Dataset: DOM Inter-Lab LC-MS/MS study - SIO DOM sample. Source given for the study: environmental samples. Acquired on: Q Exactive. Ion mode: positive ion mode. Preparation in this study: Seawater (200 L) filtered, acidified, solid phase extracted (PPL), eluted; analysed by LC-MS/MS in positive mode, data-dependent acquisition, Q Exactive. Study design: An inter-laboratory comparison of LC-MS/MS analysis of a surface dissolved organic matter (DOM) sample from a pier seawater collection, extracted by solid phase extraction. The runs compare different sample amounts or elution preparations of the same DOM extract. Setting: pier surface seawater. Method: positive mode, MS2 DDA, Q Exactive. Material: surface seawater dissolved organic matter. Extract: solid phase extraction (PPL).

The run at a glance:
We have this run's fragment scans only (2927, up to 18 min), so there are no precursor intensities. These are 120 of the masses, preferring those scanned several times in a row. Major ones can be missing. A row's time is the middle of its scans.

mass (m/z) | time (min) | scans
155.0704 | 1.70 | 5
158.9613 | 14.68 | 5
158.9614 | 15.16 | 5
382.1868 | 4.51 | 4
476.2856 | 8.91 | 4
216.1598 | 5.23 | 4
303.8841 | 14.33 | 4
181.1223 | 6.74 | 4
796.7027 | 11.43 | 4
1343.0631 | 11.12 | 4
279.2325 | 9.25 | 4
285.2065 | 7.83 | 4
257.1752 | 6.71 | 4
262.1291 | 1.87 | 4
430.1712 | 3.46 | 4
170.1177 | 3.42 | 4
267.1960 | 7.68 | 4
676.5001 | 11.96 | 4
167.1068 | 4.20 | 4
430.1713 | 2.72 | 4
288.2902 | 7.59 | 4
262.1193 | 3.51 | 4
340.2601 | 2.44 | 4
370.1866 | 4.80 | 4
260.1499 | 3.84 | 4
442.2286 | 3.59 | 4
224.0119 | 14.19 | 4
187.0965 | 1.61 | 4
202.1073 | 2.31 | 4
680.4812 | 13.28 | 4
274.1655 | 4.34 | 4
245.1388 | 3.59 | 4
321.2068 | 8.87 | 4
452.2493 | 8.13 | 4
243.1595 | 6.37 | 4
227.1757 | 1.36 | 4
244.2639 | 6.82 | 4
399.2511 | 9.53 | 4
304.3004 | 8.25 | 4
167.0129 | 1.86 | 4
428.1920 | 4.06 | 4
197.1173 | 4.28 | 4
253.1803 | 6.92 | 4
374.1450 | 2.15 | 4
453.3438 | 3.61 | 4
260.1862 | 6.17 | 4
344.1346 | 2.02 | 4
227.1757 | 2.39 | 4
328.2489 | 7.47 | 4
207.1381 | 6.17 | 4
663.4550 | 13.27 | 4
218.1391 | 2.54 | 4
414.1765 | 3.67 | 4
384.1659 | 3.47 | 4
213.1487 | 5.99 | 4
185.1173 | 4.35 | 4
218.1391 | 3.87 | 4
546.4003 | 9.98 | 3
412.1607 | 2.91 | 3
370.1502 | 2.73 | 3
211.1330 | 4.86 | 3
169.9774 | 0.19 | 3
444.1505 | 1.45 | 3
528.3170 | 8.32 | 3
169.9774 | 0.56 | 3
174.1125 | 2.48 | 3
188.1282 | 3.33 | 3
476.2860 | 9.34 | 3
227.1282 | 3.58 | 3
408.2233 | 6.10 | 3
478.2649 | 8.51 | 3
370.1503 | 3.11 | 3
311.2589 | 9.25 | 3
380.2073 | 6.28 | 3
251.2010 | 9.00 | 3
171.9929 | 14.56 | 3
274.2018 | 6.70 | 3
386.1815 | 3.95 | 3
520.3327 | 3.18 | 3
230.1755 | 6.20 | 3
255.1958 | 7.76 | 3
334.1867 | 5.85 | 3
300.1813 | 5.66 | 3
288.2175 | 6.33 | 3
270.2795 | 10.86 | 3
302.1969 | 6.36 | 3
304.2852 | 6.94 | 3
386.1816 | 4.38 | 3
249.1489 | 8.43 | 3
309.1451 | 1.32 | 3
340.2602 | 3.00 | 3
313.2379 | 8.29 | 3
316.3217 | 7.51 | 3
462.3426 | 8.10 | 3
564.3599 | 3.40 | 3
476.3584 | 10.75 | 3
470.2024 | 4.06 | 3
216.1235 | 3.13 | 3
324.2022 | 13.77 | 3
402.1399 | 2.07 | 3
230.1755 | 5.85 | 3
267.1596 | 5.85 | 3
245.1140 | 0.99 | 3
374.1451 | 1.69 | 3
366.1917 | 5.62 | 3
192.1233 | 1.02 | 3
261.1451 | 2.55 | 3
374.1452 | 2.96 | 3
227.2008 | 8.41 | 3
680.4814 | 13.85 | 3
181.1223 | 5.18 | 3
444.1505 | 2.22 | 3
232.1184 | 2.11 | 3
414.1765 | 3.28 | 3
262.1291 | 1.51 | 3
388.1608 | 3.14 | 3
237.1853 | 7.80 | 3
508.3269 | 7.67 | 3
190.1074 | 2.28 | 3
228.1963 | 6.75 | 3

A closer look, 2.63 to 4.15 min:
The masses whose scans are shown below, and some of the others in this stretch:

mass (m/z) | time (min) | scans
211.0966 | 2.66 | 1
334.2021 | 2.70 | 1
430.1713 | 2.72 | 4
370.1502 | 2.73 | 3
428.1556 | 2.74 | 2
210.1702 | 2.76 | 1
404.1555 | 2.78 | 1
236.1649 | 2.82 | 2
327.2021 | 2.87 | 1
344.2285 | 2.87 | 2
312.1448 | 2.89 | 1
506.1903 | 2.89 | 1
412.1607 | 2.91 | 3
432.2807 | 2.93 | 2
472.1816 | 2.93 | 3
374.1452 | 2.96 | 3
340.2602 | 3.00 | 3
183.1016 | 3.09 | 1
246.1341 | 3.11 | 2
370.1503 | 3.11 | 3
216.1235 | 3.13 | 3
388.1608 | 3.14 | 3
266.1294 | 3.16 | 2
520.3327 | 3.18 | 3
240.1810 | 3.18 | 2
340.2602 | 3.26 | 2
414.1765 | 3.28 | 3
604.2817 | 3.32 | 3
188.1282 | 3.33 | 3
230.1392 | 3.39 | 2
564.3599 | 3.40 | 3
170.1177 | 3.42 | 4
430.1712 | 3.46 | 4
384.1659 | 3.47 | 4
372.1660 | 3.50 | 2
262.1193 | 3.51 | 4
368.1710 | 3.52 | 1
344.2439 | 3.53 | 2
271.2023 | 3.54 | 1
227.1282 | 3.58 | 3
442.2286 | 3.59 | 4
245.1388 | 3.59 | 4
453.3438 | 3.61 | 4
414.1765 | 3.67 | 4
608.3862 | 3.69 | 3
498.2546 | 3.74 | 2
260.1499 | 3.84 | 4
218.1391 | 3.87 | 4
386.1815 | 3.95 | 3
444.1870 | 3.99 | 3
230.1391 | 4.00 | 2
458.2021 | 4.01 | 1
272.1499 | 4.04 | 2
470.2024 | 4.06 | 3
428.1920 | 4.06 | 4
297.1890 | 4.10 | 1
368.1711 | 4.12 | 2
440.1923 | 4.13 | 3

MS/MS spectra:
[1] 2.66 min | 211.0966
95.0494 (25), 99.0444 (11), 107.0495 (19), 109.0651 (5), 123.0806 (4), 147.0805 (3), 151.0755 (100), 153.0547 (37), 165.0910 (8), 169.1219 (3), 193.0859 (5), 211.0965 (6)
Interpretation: Composition C11H15O4+; not identified further.
Peak formulas, by exact mass: 211.0965 = C11H15O4+ (precursor); 193.0859 = C11H13O3+ loss of H2O; 165.0910 = C10H13O2+ loss of CH2O2; 153.0547 = C8H9O3+ loss of C3H6O; 151.0755 = C9H11O2+ loss of C2H4O2; 109.0651 = C7H9O+; 107.0495 = C7H7O+; 99.0444 = C5H7O2+; 95.0494 = C6H7O+

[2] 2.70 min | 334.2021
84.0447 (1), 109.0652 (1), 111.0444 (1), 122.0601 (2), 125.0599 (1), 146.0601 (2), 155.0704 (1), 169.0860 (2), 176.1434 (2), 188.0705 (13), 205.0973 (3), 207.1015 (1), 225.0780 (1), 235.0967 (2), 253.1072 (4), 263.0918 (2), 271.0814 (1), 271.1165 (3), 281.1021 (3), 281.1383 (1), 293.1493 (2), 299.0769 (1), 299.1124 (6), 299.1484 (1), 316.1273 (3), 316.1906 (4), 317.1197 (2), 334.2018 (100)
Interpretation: Ion formula probably C19H28NO4+.

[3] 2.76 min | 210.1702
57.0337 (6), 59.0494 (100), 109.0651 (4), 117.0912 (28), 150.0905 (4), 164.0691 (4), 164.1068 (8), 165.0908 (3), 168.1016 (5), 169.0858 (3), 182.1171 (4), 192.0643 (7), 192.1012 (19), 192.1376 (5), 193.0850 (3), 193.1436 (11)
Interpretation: C9H24NO4+; most likely C9H20O4 as [M+NH4]+. No structure assigned. Class: Organooxygen compounds.
Peak formulas, by exact mass: 193.1436 = C9H21O4+ loss of NH3; 117.0912 = C6H13O2+; 59.0494 = C3H7O+; 57.0337 = C3H5O+

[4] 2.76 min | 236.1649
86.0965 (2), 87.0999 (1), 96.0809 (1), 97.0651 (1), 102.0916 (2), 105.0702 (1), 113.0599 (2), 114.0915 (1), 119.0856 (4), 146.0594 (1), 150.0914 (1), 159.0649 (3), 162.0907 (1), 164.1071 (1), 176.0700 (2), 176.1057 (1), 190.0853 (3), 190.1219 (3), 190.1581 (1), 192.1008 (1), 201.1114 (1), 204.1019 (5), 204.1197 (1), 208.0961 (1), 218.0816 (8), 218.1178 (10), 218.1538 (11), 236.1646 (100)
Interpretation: Composition C14H22NO2+; not identified further.

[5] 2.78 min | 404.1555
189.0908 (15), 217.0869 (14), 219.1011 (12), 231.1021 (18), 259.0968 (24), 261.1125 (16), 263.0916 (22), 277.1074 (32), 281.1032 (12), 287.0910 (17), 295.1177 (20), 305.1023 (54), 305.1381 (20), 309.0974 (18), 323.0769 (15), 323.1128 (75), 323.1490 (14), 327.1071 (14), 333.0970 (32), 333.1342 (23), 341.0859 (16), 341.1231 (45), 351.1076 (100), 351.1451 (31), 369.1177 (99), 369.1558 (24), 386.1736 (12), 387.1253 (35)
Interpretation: C17H26NO10+; most likely C17H22O10 as [M+NH4]+. No structure assigned.
Peak formulas, by exact mass: 369.1177 = C17H21O9+ loss of H2O + NH3; 351.1076 = C17H19O8+ loss of 2 H2O + NH3; 341.1231 = C16H21O8+ loss of CH5NO2; 341.0859 = C15H17O9+; 333.0970 = C17H17O7+; 327.1071 = C15H19O8+ loss of C2H7NO2; 323.1128 = C16H19O7+; 323.0769 = C15H15O8+; 309.0974 = C15H17O7+; 305.1023 = C16H17O6+; 295.1177 = C15H19O6+; 287.0910 = C16H15O5+; 281.1032 = C14H17O6+; 277.1074 = C15H17O5+; 263.0916 = C14H15O5+; 261.1125 = C15H17O4+; 259.0968 = C15H15O4+; 231.1021 = C14H15O3+; 219.1011 = C13H15O3+; 217.0869 = C13H13O3+; 189.0908 = C12H13O2+

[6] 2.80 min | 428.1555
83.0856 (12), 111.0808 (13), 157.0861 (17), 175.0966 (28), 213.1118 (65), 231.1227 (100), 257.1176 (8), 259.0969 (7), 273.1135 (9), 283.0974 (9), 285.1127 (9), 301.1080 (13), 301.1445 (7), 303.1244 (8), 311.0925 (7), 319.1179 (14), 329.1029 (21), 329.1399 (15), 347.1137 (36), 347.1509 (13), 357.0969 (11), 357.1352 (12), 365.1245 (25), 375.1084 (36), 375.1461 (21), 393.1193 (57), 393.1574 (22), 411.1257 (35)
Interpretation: Composition C19H26NO10+; not identified further.
Peak formulas, by exact mass: 393.1193 = C19H21O9+ loss of H2O + NH3; 375.1084 = C19H19O8+ loss of 2 H2O + NH3; 365.1245 = C18H21O8+ loss of CH5NO2; 357.0969 = C19H17O7+; 347.1137 = C18H19O7+; 329.1029 = C18H17O6+; 319.1179 = C17H19O6+; 311.0925 = C18H15O5+; 301.1445 = C18H21O4+; 301.1080 = C17H17O5+; 285.1127 = C17H17O4+; 283.0974 = C17H15O4+; 273.1135 = C16H17O4+; 259.0969 = C15H15O4+; 257.1176 = C16H17O3+; 231.1227 = C11H19O5+; 213.1118 = C11H17O4+; 175.0966 = C8H15O4+; 157.0861 = C8H13O3+; 111.0808 = C7H11O+; 83.0856 = C6H11+

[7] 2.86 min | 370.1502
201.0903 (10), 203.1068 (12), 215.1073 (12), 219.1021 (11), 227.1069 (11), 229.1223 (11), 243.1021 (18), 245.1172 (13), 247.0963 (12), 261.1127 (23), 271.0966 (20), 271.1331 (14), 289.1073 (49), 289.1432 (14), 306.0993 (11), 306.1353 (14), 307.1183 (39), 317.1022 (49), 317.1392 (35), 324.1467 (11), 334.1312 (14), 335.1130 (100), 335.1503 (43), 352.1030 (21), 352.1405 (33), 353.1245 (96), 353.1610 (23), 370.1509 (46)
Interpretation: Composition C17H24NO8+; not identified further.
Peak formulas, by exact mass: 370.1509 = C17H24NO8+ (precursor); 353.1245 = C17H21O8+ loss of NH3; 352.1405 = C17H22NO7+ loss of H2O; 335.1130 = C17H19O7+ loss of H2O + NH3; 317.1022 = C17H17O6+ loss of 2 H2O + NH3; 307.1183 = C16H19O6+ loss of CH5NO2; 306.1353 = C16H20NO5+ loss of CH2O2 + H2O; 289.1073 = C16H17O5+; 271.0966 = C16H15O4+; 261.1127 = C15H17O4+; 247.0963 = C14H15O4+; 245.1172 = C15H17O3+; 243.1021 = C15H15O3+; 229.1223 = C15H17O2+; 227.1069 = C15H15O2+; 219.1021 = C13H15O3+; 215.1073 = C14H15O2+; 203.1068 = C13H15O2+; 201.0903 = C13H13O2+

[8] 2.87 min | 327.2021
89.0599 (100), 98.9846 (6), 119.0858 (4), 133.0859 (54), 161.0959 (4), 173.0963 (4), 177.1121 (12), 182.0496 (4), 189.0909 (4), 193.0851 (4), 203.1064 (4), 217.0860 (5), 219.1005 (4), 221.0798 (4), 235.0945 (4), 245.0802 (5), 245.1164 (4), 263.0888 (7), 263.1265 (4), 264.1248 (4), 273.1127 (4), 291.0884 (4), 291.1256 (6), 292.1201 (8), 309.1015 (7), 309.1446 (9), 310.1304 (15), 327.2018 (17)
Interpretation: Tentatively heptaethylene glycol, OCCOCCOCCOCCOCCOCCOCCO or a related isomer (C14H30O8, [M+H]+).
Peak formulas, by exact mass: 327.2018 = C14H31O8+ (precursor); 177.1121 = C8H17O4+; 161.0959 = C11H13O+; 133.0859 = C6H13O3+; 89.0599 = C4H9O2+
Structure candidates for C14H30O8 [M+H]+, most likely first: heptaethylene glycol, OCCOCCOCCOCCOCCOCCOCCO (0.11); not listed (0.89)

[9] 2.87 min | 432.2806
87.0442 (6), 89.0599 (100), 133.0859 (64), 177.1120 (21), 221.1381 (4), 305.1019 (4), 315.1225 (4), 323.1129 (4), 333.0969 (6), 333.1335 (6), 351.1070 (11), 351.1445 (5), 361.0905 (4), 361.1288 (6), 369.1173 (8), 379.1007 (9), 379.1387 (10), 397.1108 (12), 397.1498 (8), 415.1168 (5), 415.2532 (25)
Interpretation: Likely Nonaethylene glycol, OCCOCCOCCOCCOCCOCCOCCOCCOCCO or a close isomer (C18H38O10, [M+NH4]+). Class: Organooxygen compounds.
Peak formulas, by exact mass: 415.2532 = C18H39O10+ loss of NH3; 177.1120 = C8H17O4+; 133.0859 = C6H13O3+; 89.0599 = C4H9O2+; 87.0442 = C4H7O2+
Structure candidates for C18H38O10 [M+NH4]+, most likely first: Nonaethylene glycol, OCCOCCOCCOCCOCCOCCOCCOCCOCCO (0.47); not listed (0.53)

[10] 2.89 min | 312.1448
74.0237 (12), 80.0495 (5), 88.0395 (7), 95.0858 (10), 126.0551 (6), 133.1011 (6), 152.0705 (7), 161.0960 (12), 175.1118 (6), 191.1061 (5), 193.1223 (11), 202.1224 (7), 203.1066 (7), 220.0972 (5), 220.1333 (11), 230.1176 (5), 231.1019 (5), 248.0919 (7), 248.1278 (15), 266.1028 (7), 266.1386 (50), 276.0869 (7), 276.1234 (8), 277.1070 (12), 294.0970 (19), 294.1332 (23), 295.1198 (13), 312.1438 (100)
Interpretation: [M+H]+ of C15H21NO6; best candidate, uncertain: Domoic acid, CC(=CC=CC(C)C(=O)O)C1CNC(C(=O)O)C1CC(=O)O. Class: Carboxylic acids and derivatives.
Peak formulas, by exact mass: 312.1438 = C15H22NO6+ (precursor); 294.1332 = C15H20NO5+ loss of H2O; 277.1070 = C15H17O5+ loss of H2O + NH3; 276.1234 = C15H18NO4+ loss of 2 H2O; 266.1386 = C14H20NO4+ loss of CH2O2; 266.1028 = C13H16NO5+ loss of C2H6O; 248.1278 = C14H18NO3+ loss of CH2O2 + H2O; 248.0919 = C13H14NO4+; 231.1019 = C14H15O3+; 230.1176 = C14H16NO2+; 220.1333 = C13H18NO2+ loss of C2H4O4; 220.0972 = C12H14NO3+ loss of C3H8O3; 203.1066 = C13H15O2+; 202.1224 = C13H16NO+; 193.1223 = C12H17O2+; 191.1061 = C12H15O2+; 175.1118 = C12H15O+; 161.0960 = C11H13O+; 152.0705 = C8H10NO2+; 133.1011 = C10H13+; 126.0551 = C6H8NO2+; 95.0858 = C7H11+; 88.0395 = C3H6NO2+; 80.0495 = C5H6N+; 74.0237 = C2H4NO2+
Structure candidates for C15H21NO6 [M+H]+, most likely first: Domoic acid, CC(=CC=CC(C)C(=O)O)C1CNC(C(=O)O)C1CC(=O)O (0.55); not listed (0.45)

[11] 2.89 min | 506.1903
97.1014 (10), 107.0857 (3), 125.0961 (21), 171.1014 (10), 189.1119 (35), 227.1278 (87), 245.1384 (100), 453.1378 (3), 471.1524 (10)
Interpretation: A weak lead: SQMG 9:1;O2, C18H32O13S, [M+NH4]+.
Peak formulas, by exact mass: 471.1524 = C18H31O12S+ loss of H2O + NH3; 245.1384 = C12H21O5+; 227.1278 = C12H19O4+; 189.1119 = C9H17O4+; 171.1014 = C9H15O3+; 125.0961 = C8H13O+; 97.1014 = C7H13+

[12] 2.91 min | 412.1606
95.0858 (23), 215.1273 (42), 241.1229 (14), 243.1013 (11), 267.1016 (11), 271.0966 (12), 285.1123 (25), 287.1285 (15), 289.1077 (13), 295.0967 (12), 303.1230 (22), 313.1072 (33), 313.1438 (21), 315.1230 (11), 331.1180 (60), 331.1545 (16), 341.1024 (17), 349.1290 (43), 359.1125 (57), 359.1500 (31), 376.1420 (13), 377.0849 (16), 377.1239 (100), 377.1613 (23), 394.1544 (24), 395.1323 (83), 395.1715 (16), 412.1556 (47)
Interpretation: C19H26NO9+; most likely C19H22O9 as [M+NH4]+. No structure assigned.
Peak formulas, by exact mass: 395.1323 = C19H23O9+ loss of NH3; 377.1239 = C19H21O8+ loss of H2O + NH3; 359.1125 = C19H19O7+ loss of 2 H2O + NH3; 349.1290 = C18H21O7+ loss of CH5NO2; 341.1024 = C19H17O6+; 331.1180 = C18H19O6+; 315.1230 = C18H19O5+; 313.1072 = C18H17O5+; 303.1230 = C17H19O5+; 295.0967 = C18H15O4+; 289.1077 = C16H17O5+; 287.1285 = C17H19O4+; 285.1123 = C17H17O4+; 271.0966 = C16H15O4+; 267.1016 = C17H15O3+; 243.1013 = C15H15O3+; 241.1229 = C16H17O2+; 215.1273 = C11H19O4+; 95.0858 = C7H11+

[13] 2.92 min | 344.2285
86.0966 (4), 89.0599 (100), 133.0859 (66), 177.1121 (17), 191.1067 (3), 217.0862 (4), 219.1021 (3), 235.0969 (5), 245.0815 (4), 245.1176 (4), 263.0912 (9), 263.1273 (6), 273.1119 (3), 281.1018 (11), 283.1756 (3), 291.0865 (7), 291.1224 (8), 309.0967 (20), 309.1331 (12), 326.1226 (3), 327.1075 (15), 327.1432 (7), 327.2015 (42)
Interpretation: Comes out with scan 8, and the two masses fit one molecule, C14H30O8, as [M+H]+ there and [M+NH4]+ here. [M+NH4]+ of C14H30O8: heptaethylene glycol, OCCOCCOCCOCCOCCOCCOCCO, or an isomer much like it.
Peak formulas, by exact mass: 327.2015 = C14H31O8+ loss of NH3; 177.1121 = C8H17O4+; 133.0859 = C6H13O3+; 89.0599 = C4H9O2+

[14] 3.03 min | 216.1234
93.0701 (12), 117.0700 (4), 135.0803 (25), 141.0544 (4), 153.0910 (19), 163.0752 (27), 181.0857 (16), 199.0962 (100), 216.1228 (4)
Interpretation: C10H18NO4+; most likely C10H14O4 as [M+NH4]+. No structure assigned.
Peak formulas, by exact mass: 216.1228 = C10H18NO4+ (precursor); 199.0962 = C10H15O4+ loss of NH3; 181.0857 = C10H13O3+ loss of H2O + NH3; 163.0752 = C10H11O2+ loss of 2 H2O + NH3; 153.0910 = C9H13O2+ loss of CH5NO2; 141.0544 = C7H9O3+ loss of C3H9NO; 135.0803 = C9H11O+; 117.0700 = C9H9+; 93.0701 = C7H9+
Structure candidates for C10H14O4 [M+NH4]+, most likely first: 5-[2-(5-oxooxolan-2-yl)ethyl]oxolan-2-one, O=C1CCC(CCC2CCC(=O)O2)O1 (0.05); 5-methyl-5-[(5-oxooxolan-2-yl)methyl]oxolan-2-one, CC1(CC2CCC(=O)O2)CCC(=O)O1 (0.05); not listed (0.90)

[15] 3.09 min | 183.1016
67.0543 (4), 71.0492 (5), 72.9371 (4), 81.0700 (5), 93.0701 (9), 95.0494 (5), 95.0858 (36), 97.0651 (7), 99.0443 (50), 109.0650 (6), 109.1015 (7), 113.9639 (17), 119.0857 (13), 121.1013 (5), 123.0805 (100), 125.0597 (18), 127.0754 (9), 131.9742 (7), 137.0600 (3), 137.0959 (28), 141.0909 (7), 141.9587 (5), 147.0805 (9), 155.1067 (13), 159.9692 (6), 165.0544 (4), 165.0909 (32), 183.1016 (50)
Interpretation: Composition C10H15O3+; not identified further.
Peak formulas, by exact mass: 183.1016 = C10H15O3+ (precursor); 165.0909 = C10H13O2+ loss of H2O; 155.1067 = C9H15O2+ loss of CO; 147.0805 = C10H11O+ loss of 2 H2O; 141.0909 = C8H13O2+ loss of C2H2O; 137.0959 = C9H13O+ loss of CH2O2; 127.0754 = C7H11O2+ loss of C3H4O; 125.0597 = C7H9O2+ loss of C3H6O; 119.0857 = C9H11+ loss of CH2O2 + H2O; 109.1015 = C8H13+ loss of C2H2O3; 109.0650 = C7H9O+ loss of C3H6O2; 99.0443 = C5H7O2+ loss of C5H8O; 97.0651 = C6H9O+ loss of C4H6O2; 95.0858 = C7H11+ loss of C3H4O3; 95.0494 = C6H7O+ loss of C4H8O2; 93.0701 = C7H9+ loss of C3H6O3; 81.0700 = C6H9+; 71.0492 = C4H7O+

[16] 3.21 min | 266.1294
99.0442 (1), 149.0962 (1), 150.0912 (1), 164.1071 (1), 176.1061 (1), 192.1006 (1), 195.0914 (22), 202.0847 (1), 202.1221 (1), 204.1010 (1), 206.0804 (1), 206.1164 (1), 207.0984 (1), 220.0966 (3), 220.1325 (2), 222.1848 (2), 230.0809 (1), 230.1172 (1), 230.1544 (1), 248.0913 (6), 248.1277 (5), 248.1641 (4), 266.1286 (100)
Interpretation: Ranked ion formulas (unconfirmed): C16H16N3O+ 0.19.

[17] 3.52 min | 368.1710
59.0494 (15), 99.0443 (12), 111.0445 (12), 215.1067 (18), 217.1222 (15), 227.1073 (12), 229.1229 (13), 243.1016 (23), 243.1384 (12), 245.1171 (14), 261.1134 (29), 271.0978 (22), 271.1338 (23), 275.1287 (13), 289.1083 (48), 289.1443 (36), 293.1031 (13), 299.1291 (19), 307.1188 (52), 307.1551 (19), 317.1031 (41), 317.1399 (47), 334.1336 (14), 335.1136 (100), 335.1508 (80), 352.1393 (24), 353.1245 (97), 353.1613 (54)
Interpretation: Ion formula probably C18H26NO7+.
Peak formulas, by exact mass: 352.1393 = C17H22NO7+ loss of CH4; 307.1551 = C17H23O5+ loss of CH3NO2; 307.1188 = C16H19O6+ loss of C2H7NO; 293.1031 = C15H17O6+ loss of C3H9NO; 289.1443 = C17H21O4+ loss of CH5NO3; 289.1083 = C16H17O5+; 275.1287 = C16H19O4+ loss of C2H7NO3; 271.1338 = C17H19O3+; 271.0978 = C16H15O4+; 261.1134 = C15H17O4+; 245.1171 = C15H17O3+; 243.1384 = C16H19O2+; 243.1016 = C15H15O3+; 229.1229 = C15H17O2+; 227.1073 = C15H15O2+; 217.1222 = C14H17O2+; 215.1067 = C14H15O2+; 111.0445 = C6H7O2+; 99.0443 = C5H7O2+; 59.0494 = C3H7O+

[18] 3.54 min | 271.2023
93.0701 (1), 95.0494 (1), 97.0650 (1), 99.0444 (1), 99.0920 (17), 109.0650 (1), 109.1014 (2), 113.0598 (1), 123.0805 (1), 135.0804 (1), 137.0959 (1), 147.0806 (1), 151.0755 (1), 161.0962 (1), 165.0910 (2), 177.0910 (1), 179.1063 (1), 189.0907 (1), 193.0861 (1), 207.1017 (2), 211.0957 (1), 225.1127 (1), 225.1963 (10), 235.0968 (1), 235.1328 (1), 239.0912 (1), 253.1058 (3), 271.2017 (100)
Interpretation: Ranked ion formulas (unconfirmed): C14H27N2O3+ 0.76. Top candidate: [M+H]+ of C14H26N2O3. If C14H27N2O3+: fragments: 225.1963 C13H25N2O+, 179.1063 C11H15O2+, 161.0962 C11H13O+, 147.0806 C10H11O+, 137.0959 C9H13O+, 135.0804 C9H11O+, 113.0598 C6H9O2+, 109.1014 C8H13+, 109.0650 C7H9O+, 99.0920 C5H11N2+, 99.0444 C5H7O2+, 97.0650 C6H9O+, 95.0494 C6H7O+, 93.0701 C7H9+. Precursor loses CH2O2 to 225.1963.

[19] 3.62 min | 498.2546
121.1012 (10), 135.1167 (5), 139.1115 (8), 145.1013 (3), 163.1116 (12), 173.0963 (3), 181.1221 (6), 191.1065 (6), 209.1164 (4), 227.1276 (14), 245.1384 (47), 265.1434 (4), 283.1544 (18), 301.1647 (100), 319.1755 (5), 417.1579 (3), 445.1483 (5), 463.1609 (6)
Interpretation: Ranked ion formulas (unconfirmed): C25H40NO7S+ 0.10.

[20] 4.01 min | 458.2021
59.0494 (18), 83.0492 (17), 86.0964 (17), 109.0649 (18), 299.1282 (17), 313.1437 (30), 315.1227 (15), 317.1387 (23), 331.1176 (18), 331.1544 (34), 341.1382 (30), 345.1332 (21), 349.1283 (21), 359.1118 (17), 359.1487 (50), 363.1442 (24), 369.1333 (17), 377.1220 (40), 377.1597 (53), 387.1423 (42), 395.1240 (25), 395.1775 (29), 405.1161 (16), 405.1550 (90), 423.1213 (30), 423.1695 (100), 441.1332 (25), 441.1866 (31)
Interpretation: Composition C21H32NO10+; not identified further.
Peak formulas, by exact mass: 405.1550 = C21H25O8+ loss of 2 H2O + NH3; 377.1597 = C20H25O7+; 377.1220 = C19H21O8+; 369.1333 = C21H21O6+; 363.1442 = C19H23O7+; 359.1487 = C20H23O6+; 359.1118 = C19H19O7+; 349.1283 = C18H21O7+; 345.1332 = C19H21O6+; 341.1382 = C20H21O5+; 331.1544 = C19H23O5+; 331.1176 = C18H19O6+; 317.1387 = C18H21O5+; 315.1227 = C18H19O5+; 313.1437 = C19H21O4+; 299.1282 = C18H19O4+; 109.0649 = C7H9O+; 83.0492 = C5H7O+; 59.0494 = C3H7O+

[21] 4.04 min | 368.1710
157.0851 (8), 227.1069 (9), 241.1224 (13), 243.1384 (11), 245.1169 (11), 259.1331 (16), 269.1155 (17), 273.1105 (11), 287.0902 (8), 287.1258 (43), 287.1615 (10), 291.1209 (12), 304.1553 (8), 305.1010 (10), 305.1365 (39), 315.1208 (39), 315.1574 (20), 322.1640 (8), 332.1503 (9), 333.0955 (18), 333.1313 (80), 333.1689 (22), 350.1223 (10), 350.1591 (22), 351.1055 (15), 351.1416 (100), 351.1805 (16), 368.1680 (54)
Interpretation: Precursor loses H2O to 350.1591.

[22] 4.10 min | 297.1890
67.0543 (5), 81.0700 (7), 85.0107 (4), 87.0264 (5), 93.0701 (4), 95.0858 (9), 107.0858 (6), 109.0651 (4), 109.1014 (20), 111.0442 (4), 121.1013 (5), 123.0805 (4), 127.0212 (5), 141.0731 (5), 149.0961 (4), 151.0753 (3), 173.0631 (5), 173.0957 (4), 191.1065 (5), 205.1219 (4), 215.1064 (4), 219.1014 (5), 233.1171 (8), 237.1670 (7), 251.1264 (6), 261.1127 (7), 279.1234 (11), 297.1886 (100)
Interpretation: Precursor loses C2H4O2 to 237.1670. By mass alone: 149.0961 C10H13O+, 111.0442 C6H7O2+, 109.1014 C8H13+, 109.0651 C7H9O+, 107.0858 C8H11+, 95.0858 C7H11+, 93.0701 C7H9+, 81.0700 C6H9+, 67.0543 C5H7+.

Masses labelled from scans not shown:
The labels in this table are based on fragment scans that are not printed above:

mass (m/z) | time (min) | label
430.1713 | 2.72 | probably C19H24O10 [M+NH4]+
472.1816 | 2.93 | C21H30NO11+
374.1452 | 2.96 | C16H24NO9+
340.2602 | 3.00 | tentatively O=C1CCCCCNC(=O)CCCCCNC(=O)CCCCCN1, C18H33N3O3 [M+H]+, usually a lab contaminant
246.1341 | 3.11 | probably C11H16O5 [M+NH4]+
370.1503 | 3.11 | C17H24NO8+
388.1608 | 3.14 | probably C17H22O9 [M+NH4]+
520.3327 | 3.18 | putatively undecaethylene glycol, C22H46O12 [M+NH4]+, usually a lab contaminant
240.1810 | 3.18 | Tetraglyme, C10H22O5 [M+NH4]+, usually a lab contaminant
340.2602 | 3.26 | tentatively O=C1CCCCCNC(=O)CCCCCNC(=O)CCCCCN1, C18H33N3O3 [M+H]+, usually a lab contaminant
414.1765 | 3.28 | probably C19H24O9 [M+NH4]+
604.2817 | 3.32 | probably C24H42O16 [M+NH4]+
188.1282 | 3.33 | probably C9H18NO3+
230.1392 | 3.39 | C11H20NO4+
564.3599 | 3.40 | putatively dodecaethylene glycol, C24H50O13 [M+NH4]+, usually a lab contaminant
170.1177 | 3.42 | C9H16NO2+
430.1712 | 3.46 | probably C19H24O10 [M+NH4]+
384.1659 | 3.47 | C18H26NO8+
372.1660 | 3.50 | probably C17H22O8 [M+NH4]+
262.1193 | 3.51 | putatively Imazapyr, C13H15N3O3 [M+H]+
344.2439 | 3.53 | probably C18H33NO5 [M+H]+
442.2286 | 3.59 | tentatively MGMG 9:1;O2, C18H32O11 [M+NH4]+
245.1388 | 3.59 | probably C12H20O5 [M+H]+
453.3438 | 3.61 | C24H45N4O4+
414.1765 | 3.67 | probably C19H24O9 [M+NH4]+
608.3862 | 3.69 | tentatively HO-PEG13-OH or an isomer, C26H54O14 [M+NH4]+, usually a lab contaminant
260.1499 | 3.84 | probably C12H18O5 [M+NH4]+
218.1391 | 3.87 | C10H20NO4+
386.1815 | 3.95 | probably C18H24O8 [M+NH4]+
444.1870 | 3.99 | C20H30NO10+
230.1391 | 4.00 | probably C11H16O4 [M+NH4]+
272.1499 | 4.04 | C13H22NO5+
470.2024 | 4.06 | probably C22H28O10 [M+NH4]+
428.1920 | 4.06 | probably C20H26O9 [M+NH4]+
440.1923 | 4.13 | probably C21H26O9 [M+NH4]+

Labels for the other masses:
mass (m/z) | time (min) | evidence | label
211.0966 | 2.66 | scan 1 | C11H15O4+
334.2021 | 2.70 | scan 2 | tentatively C19H28NO4+
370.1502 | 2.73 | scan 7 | C17H24NO8+
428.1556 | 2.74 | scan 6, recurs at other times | C19H26NO10+ (perhaps background, or a peak's tail)
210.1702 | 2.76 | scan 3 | probably C9H20O4 [M+NH4]+
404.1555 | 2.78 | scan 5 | probably C17H22O10 [M+NH4]+
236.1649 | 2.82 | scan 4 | probably C14H22NO2+
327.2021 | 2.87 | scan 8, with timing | probably [M+H]+ of the molecule that gives 344.2285 (heptaethylene glycol or an isomer), usually a lab contaminant
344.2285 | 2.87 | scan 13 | heptaethylene glycol or an isomer, C14H30O8 [M+NH4]+, usually a lab contaminant
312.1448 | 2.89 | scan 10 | tentatively Domoic acid, C15H21NO6 [M+H]+
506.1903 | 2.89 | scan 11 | tentatively SQMG 9:1;O2, C18H32O13S [M+NH4]+
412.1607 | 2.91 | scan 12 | probably C19H22O9 [M+NH4]+
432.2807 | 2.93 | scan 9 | likely Nonaethylene glycol or an isomer, C18H38O10 [M+NH4]+, usually a lab contaminant
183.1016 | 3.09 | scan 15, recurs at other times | C10H15O3+ (perhaps background, or a peak's tail)
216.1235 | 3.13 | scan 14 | probably C10H14O4 [M+NH4]+
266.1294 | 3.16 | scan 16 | unlabelled
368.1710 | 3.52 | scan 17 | tentatively C18H26NO7+
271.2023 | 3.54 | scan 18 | unlabelled
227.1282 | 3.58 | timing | probably [M+H-H2O]+ of the molecule that gives 245.1388 (C12H20O5)
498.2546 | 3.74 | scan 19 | unlabelled
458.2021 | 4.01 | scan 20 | C21H32NO10+
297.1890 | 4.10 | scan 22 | unlabelled
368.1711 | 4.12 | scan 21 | unlabelled

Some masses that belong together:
- At 2.87 min, 2 masses probably come from one molecule, heptaethylene glycol or an isomer (C14H30O8), usually a lab contaminant: 344.2285 [M+NH4]+ and 327.2021 [M+H]+.
- At 3.59 min, 2 masses probably come from one molecule, C12H20O5: 245.1388 [M+H]+ and 227.1282 [M+H-H2O]+.